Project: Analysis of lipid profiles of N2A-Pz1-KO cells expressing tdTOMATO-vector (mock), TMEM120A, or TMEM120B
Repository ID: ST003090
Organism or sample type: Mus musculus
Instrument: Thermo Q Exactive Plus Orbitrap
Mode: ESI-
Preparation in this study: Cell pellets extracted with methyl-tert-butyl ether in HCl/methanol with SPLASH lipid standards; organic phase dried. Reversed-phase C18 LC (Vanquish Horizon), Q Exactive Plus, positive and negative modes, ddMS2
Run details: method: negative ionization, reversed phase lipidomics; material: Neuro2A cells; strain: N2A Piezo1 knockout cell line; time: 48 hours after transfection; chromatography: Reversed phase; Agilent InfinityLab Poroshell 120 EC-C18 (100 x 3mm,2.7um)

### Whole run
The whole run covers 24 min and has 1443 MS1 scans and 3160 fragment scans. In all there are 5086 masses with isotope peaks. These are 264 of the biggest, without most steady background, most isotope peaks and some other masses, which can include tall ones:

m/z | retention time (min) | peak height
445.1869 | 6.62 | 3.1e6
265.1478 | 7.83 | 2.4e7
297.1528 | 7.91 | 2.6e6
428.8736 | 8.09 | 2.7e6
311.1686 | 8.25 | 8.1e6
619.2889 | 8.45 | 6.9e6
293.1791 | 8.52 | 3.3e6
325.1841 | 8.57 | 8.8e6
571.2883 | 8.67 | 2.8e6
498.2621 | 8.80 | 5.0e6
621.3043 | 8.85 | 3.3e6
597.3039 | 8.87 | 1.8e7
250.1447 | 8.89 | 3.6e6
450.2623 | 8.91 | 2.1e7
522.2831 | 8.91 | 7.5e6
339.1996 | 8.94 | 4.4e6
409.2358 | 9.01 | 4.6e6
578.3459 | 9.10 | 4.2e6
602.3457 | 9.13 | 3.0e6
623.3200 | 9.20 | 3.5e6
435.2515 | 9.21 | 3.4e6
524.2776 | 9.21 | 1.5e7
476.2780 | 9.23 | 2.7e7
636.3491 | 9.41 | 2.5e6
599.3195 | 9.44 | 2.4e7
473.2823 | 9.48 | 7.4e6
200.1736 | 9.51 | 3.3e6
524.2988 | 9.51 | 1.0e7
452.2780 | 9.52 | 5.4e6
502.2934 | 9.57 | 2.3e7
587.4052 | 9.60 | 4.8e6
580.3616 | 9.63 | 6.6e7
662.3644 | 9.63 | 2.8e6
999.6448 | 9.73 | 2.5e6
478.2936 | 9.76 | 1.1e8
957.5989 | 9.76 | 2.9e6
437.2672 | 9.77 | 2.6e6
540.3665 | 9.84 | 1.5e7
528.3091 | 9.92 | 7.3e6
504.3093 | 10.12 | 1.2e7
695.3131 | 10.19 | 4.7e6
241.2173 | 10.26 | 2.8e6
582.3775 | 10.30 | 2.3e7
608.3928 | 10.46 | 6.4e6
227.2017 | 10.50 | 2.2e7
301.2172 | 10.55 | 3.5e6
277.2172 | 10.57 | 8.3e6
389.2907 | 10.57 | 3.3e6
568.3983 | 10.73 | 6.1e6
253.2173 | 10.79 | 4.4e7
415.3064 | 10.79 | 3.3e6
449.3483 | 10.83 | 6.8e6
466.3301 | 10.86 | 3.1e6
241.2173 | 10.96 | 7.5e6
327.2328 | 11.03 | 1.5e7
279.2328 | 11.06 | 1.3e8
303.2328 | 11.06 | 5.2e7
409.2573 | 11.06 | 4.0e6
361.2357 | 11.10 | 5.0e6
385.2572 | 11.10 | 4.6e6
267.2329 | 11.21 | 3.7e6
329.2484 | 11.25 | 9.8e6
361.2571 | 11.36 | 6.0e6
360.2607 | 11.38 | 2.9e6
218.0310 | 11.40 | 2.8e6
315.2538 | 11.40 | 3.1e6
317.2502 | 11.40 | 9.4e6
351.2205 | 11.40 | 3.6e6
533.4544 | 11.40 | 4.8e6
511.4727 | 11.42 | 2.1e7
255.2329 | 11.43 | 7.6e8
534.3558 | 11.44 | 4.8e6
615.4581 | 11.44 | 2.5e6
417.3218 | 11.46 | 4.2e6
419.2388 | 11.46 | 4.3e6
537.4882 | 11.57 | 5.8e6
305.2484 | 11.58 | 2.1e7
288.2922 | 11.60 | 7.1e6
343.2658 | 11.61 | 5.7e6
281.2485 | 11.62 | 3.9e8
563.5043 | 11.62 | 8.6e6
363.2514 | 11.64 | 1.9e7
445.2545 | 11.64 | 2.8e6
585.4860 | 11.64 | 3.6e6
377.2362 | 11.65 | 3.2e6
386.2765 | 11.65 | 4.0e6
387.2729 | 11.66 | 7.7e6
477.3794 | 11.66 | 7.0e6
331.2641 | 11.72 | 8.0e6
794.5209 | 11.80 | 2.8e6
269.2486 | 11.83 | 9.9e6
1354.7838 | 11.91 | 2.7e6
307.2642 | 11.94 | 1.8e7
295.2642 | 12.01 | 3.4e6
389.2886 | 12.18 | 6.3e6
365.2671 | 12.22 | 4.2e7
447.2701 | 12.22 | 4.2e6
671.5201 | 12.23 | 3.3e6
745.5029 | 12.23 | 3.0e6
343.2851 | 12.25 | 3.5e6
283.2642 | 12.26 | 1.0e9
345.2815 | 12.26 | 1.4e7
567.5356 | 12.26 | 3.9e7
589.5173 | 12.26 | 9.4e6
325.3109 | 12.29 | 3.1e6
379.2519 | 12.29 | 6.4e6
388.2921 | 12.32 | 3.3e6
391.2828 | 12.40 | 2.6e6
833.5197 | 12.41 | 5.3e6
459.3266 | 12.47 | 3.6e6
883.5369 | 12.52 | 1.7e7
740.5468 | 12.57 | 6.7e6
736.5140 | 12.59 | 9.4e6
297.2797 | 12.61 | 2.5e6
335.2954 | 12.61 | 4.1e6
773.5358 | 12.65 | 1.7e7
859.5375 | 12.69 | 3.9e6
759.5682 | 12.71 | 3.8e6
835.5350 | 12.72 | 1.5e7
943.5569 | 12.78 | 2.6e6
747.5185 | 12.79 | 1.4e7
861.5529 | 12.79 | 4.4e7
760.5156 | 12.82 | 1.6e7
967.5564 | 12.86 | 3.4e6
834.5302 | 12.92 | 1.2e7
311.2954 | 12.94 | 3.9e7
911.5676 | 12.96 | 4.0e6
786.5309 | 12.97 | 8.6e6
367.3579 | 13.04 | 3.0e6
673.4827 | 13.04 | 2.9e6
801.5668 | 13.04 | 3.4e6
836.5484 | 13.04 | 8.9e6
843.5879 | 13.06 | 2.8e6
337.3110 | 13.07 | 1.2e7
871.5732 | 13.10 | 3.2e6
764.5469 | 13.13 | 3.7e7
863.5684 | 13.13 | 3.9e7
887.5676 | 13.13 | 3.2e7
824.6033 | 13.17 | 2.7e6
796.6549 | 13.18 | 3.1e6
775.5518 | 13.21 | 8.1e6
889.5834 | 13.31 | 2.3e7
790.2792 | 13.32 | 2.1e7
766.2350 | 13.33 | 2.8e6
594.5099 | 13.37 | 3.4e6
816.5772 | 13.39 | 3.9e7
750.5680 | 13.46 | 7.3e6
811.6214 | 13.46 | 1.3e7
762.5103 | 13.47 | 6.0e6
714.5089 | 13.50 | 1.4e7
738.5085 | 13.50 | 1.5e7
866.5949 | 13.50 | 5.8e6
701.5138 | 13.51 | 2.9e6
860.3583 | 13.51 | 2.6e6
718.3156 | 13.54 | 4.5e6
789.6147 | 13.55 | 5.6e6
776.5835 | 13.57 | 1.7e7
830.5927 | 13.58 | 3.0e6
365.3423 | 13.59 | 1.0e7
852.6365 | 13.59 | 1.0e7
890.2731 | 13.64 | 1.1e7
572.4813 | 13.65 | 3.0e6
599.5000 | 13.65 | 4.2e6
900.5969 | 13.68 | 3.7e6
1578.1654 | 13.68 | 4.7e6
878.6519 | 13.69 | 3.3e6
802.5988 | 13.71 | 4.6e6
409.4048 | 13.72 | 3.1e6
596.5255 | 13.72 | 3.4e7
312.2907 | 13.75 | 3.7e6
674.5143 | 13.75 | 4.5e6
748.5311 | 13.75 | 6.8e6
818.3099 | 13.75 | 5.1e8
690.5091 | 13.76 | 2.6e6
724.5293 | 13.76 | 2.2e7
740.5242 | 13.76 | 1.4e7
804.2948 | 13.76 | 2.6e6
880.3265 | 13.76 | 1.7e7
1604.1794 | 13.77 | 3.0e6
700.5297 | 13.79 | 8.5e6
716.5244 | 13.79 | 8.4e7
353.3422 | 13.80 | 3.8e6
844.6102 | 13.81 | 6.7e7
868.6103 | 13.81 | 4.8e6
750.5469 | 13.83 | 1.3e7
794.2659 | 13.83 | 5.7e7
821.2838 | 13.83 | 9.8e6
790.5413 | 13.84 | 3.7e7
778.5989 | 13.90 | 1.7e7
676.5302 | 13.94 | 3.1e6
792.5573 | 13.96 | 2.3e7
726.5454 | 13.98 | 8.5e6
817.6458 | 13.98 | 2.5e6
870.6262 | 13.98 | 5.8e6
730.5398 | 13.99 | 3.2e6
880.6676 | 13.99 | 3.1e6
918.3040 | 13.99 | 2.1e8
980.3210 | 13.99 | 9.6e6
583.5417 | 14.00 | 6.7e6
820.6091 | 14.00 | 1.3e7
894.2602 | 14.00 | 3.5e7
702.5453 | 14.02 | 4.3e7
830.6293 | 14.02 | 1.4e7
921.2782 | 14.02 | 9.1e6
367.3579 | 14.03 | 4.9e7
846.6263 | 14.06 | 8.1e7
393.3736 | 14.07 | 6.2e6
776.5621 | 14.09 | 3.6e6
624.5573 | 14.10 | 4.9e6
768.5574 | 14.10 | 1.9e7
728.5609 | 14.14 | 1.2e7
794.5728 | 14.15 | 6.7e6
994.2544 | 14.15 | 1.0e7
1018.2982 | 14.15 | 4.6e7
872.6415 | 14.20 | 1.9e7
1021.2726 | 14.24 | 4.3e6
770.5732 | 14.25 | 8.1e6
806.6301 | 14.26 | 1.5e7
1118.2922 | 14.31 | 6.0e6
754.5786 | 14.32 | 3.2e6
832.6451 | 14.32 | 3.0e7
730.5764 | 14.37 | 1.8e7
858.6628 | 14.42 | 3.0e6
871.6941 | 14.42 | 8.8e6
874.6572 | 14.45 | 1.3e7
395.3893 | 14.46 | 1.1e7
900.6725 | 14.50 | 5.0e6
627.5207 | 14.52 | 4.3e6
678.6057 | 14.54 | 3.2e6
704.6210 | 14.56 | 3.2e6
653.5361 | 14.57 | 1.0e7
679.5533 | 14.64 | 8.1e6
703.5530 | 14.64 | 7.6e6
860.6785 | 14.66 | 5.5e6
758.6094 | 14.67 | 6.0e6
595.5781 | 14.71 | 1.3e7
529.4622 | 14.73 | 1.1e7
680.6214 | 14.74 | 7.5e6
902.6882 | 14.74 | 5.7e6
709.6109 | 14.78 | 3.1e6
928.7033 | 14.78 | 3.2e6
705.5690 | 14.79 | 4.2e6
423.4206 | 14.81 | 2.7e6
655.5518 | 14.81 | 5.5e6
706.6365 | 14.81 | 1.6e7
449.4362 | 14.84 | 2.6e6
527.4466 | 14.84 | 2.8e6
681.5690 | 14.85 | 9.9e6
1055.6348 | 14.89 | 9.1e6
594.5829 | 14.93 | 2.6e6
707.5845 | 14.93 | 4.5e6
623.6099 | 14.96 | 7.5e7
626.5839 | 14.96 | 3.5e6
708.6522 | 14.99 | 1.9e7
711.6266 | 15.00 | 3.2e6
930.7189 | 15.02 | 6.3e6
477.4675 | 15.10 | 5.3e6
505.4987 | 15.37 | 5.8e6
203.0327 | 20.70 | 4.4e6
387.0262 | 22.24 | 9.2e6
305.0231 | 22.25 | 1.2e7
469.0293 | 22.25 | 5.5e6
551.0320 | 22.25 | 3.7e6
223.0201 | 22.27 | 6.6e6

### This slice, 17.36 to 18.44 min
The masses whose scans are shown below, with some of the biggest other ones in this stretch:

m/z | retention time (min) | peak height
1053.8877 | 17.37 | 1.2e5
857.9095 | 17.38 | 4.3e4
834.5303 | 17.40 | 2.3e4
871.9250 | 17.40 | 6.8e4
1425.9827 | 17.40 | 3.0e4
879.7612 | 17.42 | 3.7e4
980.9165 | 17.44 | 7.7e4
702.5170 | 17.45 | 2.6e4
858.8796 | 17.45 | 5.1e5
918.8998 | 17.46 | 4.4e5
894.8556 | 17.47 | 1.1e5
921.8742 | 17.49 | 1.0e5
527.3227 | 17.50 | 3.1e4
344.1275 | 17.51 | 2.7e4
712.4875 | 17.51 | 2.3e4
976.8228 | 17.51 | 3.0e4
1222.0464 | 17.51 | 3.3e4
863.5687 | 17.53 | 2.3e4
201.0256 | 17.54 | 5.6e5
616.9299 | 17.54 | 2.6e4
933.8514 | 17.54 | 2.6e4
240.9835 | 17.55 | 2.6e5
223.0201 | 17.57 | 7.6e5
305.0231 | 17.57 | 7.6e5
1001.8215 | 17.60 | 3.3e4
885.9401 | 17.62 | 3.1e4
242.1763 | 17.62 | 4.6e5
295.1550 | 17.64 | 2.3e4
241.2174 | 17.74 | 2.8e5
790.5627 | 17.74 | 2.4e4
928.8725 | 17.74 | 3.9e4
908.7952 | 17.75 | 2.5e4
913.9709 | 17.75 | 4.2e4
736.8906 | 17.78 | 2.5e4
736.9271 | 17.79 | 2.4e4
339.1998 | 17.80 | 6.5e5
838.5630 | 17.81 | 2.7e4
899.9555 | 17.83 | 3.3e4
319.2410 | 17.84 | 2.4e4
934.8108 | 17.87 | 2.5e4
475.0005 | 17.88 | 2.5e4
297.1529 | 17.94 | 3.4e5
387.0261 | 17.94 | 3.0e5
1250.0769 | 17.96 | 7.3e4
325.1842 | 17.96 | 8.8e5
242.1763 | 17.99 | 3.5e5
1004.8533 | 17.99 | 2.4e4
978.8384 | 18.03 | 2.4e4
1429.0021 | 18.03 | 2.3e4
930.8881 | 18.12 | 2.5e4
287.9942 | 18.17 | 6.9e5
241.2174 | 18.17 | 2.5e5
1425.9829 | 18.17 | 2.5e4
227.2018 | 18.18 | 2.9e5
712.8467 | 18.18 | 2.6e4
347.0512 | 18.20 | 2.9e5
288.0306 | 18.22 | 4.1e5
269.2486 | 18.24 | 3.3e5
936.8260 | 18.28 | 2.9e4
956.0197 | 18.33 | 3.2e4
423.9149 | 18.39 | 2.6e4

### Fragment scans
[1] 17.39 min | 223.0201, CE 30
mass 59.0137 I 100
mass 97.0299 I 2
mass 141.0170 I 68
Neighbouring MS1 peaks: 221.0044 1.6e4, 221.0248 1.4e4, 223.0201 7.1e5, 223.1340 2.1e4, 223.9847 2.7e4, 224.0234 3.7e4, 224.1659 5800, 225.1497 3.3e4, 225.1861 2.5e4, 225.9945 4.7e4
Reads as salt cluster ion (C6H9O6Na2-). (p = 0.97)

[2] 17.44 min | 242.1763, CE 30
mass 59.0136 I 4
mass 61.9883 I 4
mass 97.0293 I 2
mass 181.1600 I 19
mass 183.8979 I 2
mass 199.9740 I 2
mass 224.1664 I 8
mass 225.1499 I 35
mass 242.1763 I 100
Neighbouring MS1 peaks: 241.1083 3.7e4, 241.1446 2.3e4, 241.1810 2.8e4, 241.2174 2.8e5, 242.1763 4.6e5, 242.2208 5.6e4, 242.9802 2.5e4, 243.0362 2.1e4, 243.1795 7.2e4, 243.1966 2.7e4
Ion formula C13H24NO3-; adduct and structure open. (p = 1.00). Class: Fatty Acyls.
Fragment ions:
- 242.1763 C13H24NO3- (precursor)
- 225.1499 C13H21O3- (loss of NH3)
- 224.1664 C13H22NO2- (loss of H2O)
- 181.1600 C12H21O- (loss of CH3NO2)
- 97.0293 C5H5O2-
- 59.0136 C2H3O2-

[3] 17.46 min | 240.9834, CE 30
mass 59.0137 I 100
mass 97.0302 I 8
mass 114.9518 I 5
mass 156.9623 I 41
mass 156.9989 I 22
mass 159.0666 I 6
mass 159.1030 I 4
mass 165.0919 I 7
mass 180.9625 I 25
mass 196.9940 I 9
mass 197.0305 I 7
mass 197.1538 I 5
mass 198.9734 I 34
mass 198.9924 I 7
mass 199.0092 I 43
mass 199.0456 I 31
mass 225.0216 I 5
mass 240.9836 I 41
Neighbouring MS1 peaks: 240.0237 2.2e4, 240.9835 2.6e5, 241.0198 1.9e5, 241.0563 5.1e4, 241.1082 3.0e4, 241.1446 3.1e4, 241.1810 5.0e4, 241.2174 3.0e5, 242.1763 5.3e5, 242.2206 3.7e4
Mass differences fit C2H2O to 198.9734. No confident formula. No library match. The spectrum may be mixed.

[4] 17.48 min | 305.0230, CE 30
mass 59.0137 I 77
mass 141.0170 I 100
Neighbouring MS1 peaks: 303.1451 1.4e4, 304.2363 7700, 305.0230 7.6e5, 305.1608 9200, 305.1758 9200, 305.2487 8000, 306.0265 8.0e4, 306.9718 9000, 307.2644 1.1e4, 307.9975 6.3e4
Reads as salt cluster ion (C8H12O8Na3-). (p = 0.96)

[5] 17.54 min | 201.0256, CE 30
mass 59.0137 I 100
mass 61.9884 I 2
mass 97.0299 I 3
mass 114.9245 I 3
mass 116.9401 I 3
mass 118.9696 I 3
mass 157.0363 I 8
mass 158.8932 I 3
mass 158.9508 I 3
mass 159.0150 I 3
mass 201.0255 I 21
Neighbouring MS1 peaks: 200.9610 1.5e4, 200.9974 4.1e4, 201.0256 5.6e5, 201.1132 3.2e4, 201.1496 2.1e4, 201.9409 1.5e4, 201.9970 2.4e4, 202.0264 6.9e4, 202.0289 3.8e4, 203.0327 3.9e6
Tentative formulas, best first: C5H5N4O5-, score 0.37. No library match.

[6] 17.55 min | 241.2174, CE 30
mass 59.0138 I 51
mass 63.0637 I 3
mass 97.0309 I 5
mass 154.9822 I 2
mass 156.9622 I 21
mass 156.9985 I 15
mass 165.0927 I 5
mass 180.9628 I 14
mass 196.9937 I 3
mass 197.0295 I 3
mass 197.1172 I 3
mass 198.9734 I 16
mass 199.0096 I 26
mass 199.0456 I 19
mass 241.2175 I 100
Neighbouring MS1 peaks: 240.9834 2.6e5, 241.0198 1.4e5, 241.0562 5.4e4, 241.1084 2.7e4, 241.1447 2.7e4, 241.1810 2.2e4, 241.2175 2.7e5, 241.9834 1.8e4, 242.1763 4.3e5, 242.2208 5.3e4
Likely formula C15H30O2 ([M-H]-, ion C15H29O2-). The spectrum may be mixed.

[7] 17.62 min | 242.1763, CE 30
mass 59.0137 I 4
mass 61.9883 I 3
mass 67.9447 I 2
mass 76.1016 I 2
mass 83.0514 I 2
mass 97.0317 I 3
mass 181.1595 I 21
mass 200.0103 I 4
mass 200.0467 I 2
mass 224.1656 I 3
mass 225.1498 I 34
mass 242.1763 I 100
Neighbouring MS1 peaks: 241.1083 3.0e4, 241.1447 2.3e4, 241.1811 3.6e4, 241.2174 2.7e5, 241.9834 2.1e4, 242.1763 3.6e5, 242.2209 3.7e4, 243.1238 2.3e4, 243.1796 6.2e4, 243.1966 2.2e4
Likely formula C13H25NO3 ([M-H]-, ion C13H24NO3-). (p = 0.97). Class: Fatty Acyls.
Fragment ions:
- 242.1763 C13H24NO3- (precursor)
- 225.1498 C13H21O3- (loss of NH3)
- 224.1656 C13H22NO2- (loss of H2O)
- 181.1595 C12H21O- (loss of CH3NO2)
- 83.0514 C5H7O-
- 59.0137 C2H3O2-
Chance of each structure for C13H25NO3 [M-H]-:
- 13-amino-13-oxotridecanoic acid, NC(=O)CCCCCCCCCCCC(=O)O (in silico) 0.17
- not listed 0.83

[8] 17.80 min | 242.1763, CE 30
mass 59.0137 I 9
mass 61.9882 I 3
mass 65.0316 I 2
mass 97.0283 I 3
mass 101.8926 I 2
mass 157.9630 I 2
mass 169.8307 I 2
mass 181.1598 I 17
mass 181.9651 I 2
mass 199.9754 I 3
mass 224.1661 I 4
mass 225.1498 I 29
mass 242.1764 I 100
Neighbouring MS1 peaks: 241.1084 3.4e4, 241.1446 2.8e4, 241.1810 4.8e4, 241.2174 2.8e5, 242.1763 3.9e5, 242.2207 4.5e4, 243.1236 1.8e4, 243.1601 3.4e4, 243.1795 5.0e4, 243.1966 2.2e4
Ion formula C13H24NO3-; adduct and structure open. (p = 1.00).
Fragment ions:
- 242.1764 C13H24NO3- (precursor)
- 225.1498 C13H21O3- (loss of NH3)
- 224.1661 C13H22NO2- (loss of H2O)
- 181.1598 C12H21O- (loss of CH3NO2)
- 97.0283 C5H5O2-
- 59.0137 C2H3O2-

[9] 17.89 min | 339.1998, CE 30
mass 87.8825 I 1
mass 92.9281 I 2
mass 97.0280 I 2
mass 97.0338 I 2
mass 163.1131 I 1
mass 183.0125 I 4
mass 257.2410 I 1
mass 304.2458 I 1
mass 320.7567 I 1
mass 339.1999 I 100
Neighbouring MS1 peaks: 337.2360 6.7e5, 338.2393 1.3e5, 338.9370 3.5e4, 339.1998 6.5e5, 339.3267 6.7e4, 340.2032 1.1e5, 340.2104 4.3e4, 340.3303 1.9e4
Tentative composition C19H31O3S-.

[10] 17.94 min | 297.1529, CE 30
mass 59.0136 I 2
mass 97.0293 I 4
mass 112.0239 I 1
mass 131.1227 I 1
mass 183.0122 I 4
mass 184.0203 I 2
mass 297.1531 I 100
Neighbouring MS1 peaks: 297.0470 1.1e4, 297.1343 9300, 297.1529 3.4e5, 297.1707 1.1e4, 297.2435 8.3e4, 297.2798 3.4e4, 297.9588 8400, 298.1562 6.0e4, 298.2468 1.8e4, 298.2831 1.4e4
Likely formula C16H26O3S ([M-H]-, ion C16H25O3S-). (p = 0.92). Class: Benzene and substituted derivatives.
Fragment ions:
- 297.1531 C16H25O3S- (precursor)
- 184.0203 C8H8O3S-•
- 183.0122 C8H7O3S-
- 97.0293 C5H5O2-
- 59.0136 C2H3O2-

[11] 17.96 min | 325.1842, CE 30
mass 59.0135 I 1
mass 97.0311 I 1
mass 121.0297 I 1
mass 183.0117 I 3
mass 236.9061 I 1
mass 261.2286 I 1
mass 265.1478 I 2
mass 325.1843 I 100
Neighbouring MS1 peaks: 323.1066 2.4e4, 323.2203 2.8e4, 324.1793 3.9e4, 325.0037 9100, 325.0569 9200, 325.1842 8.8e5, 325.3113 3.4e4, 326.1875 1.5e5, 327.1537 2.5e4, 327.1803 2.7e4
Likely formula C18H30O3S ([M-H]-, ion C18H29O3S-). (p = 0.91). Class: Benzene and substituted derivatives. A better scan would help confirm this.
Fragment ions:
- 325.1843 C18H29O3S- (precursor)
- 183.0117 C8H7O3S-
- 121.0297 C7H5O2-
- 59.0135 C2H3O2-

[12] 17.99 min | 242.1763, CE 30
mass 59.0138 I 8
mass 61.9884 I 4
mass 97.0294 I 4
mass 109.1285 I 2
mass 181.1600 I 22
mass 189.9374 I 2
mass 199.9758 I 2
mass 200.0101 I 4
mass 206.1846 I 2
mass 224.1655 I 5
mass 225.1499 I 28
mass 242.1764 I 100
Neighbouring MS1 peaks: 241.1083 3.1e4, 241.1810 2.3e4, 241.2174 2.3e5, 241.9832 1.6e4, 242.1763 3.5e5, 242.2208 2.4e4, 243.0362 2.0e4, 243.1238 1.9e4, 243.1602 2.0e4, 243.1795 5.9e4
Ion formula C13H24NO3-; adduct and structure open. (p = 1.00). Class: Fatty Acyls.
Fragment ions:
- 242.1764 C13H24NO3- (precursor)
- 225.1499 C13H21O3- (loss of NH3)
- 224.1655 C13H22NO2- (loss of H2O)
- 181.1600 C12H21O- (loss of CH3NO2)
- 97.0294 C5H5O2-
- 59.0138 C2H3O2-

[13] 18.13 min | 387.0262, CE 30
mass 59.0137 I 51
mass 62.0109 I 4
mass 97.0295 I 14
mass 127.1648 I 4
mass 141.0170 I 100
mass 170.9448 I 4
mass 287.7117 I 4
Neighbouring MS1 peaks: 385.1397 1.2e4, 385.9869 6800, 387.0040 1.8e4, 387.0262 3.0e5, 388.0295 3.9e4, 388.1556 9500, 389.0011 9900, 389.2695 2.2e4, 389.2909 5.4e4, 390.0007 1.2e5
Reads as salt cluster ion (C10H15O10Na4-). (p = 0.85)

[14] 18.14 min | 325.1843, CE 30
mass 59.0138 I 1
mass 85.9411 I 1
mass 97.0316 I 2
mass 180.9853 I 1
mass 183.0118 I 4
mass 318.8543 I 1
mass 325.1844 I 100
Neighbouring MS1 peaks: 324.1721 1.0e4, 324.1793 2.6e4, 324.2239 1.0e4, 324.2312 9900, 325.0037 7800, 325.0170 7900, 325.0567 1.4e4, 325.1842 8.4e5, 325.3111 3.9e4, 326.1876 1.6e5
Likely formula C18H30O3S ([M-H]-, ion C18H29O3S-). (p = 0.91). Class: Benzene and substituted derivatives. A better scan would help confirm this.
Fragment ions:
- 325.1844 C18H29O3S- (precursor)
- 183.0118 C8H7O3S-
- 59.0138 C2H3O2-

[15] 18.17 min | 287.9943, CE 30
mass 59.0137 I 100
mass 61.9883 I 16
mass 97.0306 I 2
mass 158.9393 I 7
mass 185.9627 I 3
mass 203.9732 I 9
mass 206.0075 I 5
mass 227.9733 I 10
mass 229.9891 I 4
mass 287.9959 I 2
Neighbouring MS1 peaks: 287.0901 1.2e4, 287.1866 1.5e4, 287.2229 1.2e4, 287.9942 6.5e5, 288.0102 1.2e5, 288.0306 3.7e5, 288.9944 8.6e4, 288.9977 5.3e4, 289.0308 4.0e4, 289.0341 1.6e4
Mass differences fit C2H4O2 to 227.9733. Small ions: 59.0137 C2H3O2-. Tentative formulas, best first: C6H11NO8PS-, score 0.11. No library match.

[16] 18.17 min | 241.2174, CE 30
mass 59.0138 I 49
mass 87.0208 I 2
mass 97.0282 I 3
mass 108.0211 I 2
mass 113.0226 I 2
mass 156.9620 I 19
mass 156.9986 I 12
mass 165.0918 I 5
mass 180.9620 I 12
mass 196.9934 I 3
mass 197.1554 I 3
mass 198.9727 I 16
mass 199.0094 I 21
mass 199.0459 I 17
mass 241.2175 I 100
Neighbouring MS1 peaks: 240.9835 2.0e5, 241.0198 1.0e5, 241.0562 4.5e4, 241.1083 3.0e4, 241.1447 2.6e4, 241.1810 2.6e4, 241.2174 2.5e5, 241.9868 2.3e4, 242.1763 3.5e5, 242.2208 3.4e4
Likely formula C15H30O2 ([M-H]-, ion C15H29O2-). The spectrum may be mixed.

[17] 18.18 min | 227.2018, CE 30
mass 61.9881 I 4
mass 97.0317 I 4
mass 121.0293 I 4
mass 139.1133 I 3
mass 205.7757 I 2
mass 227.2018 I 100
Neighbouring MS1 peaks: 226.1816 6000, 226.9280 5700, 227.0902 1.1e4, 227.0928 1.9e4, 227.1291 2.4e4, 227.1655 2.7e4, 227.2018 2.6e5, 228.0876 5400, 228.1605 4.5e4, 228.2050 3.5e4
Tentative composition C14H27O2-.

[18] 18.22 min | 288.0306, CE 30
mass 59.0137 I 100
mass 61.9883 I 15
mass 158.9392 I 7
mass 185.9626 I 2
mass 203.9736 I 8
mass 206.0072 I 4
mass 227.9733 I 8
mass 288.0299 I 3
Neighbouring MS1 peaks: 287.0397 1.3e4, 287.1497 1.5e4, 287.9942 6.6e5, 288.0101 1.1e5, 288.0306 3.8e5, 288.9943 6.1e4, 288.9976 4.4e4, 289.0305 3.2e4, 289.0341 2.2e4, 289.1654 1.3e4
Small ions: 59.0137 C2H3O2-. Tentative formulas, best first: C7H15NO7PS-, score 0.17. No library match. The spectrum may be mixed.

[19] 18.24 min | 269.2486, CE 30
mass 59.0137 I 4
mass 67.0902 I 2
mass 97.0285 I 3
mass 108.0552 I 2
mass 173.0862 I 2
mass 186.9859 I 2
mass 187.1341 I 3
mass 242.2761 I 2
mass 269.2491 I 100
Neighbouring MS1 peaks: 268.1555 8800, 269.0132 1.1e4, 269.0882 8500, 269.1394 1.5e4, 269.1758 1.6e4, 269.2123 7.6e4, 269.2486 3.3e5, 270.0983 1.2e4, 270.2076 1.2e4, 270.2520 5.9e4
Tentative composition C17H33O2-.

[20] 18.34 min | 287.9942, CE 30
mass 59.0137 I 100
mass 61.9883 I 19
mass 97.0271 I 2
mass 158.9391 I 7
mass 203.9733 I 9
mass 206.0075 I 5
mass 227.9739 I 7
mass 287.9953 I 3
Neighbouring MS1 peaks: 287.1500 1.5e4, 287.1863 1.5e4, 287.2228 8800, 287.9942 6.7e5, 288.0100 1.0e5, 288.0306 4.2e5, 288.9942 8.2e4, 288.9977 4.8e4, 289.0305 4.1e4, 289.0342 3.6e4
Small ions: 59.0137 C2H3O2-. Tentative formulas, best first: C6H11NO8PS-, score 0.16. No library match.

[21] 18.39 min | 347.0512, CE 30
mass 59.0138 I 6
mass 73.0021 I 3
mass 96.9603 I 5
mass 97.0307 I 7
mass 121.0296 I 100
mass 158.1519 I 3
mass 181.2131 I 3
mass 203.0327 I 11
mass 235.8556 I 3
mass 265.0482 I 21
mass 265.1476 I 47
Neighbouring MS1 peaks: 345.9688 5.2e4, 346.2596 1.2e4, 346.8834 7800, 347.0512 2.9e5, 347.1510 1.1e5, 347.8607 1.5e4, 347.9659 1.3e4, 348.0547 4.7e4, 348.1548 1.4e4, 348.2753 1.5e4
Small ions: 97.0307 C5H5O2-, 59.0138 C2H3O2-. No confident formula. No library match.

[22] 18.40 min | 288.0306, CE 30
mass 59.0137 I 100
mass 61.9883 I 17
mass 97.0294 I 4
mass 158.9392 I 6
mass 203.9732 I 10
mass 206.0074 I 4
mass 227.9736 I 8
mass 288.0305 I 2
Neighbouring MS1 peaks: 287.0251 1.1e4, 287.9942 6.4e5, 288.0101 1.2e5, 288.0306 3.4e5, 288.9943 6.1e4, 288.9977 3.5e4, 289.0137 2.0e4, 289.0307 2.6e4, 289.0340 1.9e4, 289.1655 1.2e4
Small ions: 59.0137 C2H3O2-. Tentative formulas, best first: C7H15NO7PS-, score 0.13. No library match. The spectrum may be mixed.

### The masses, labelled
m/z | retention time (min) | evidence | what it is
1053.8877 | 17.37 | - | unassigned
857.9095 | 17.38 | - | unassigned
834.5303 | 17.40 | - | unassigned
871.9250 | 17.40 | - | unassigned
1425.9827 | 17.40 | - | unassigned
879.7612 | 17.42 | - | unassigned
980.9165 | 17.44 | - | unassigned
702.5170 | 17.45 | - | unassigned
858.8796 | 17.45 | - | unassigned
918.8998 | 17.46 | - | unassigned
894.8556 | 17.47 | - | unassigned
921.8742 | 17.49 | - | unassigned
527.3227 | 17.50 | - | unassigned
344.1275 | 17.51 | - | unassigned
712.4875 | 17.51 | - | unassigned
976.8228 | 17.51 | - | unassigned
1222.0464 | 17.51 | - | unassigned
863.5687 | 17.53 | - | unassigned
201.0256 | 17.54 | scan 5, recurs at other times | unassigned (perhaps background, or a peak's tail)
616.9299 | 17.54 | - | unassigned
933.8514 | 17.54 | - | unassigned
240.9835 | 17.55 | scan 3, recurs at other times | unassigned (perhaps background, or a peak's tail)
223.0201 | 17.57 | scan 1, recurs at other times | probably a salt cluster ion (perhaps background, or a peak's tail)
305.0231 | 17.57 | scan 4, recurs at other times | probably a salt cluster ion (perhaps background, or a peak's tail)
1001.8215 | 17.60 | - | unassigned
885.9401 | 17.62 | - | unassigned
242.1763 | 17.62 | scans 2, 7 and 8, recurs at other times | probably C13H25NO3 [M-H]- (perhaps background, or a peak's tail)
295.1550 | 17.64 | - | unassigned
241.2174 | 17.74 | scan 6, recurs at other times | probably C15H30O2 [M-H]- (the spectrum may be mixed) (perhaps background, or a peak's tail)
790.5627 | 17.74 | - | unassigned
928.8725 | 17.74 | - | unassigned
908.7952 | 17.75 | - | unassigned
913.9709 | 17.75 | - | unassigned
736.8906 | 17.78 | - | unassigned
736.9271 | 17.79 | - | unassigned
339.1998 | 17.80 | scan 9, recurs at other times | tentatively C19H31O3S- (perhaps background, or a peak's tail)
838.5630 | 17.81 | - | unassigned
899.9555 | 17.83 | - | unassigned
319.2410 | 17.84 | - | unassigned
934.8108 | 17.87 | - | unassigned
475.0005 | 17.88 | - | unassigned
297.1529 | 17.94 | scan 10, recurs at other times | probably C16H26O3S [M-H]- (perhaps background, or a peak's tail)
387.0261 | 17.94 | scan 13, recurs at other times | probably a salt cluster ion (perhaps background, or a peak's tail)
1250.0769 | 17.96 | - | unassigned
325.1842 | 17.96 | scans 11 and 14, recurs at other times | probably C18H30O3S [M-H]- (perhaps background, or a peak's tail)
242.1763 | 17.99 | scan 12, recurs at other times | C13H24NO3- (perhaps background, or a peak's tail)
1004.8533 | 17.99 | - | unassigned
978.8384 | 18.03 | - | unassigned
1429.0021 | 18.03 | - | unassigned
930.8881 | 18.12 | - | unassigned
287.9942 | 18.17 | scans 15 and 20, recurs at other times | unassigned (perhaps background, or a peak's tail)
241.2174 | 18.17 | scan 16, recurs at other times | probably C15H30O2 [M-H]- (the spectrum may be mixed) (perhaps background, or a peak's tail)
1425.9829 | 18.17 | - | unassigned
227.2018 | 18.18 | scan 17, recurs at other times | tentatively C14H27O2- (perhaps background, or a peak's tail)
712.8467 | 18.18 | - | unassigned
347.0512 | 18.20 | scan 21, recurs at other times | unassigned (perhaps background, or a peak's tail)
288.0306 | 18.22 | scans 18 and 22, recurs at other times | unassigned (perhaps background, or a peak's tail)
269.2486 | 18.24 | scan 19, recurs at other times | tentatively C17H33O2- (perhaps background, or a peak's tail)
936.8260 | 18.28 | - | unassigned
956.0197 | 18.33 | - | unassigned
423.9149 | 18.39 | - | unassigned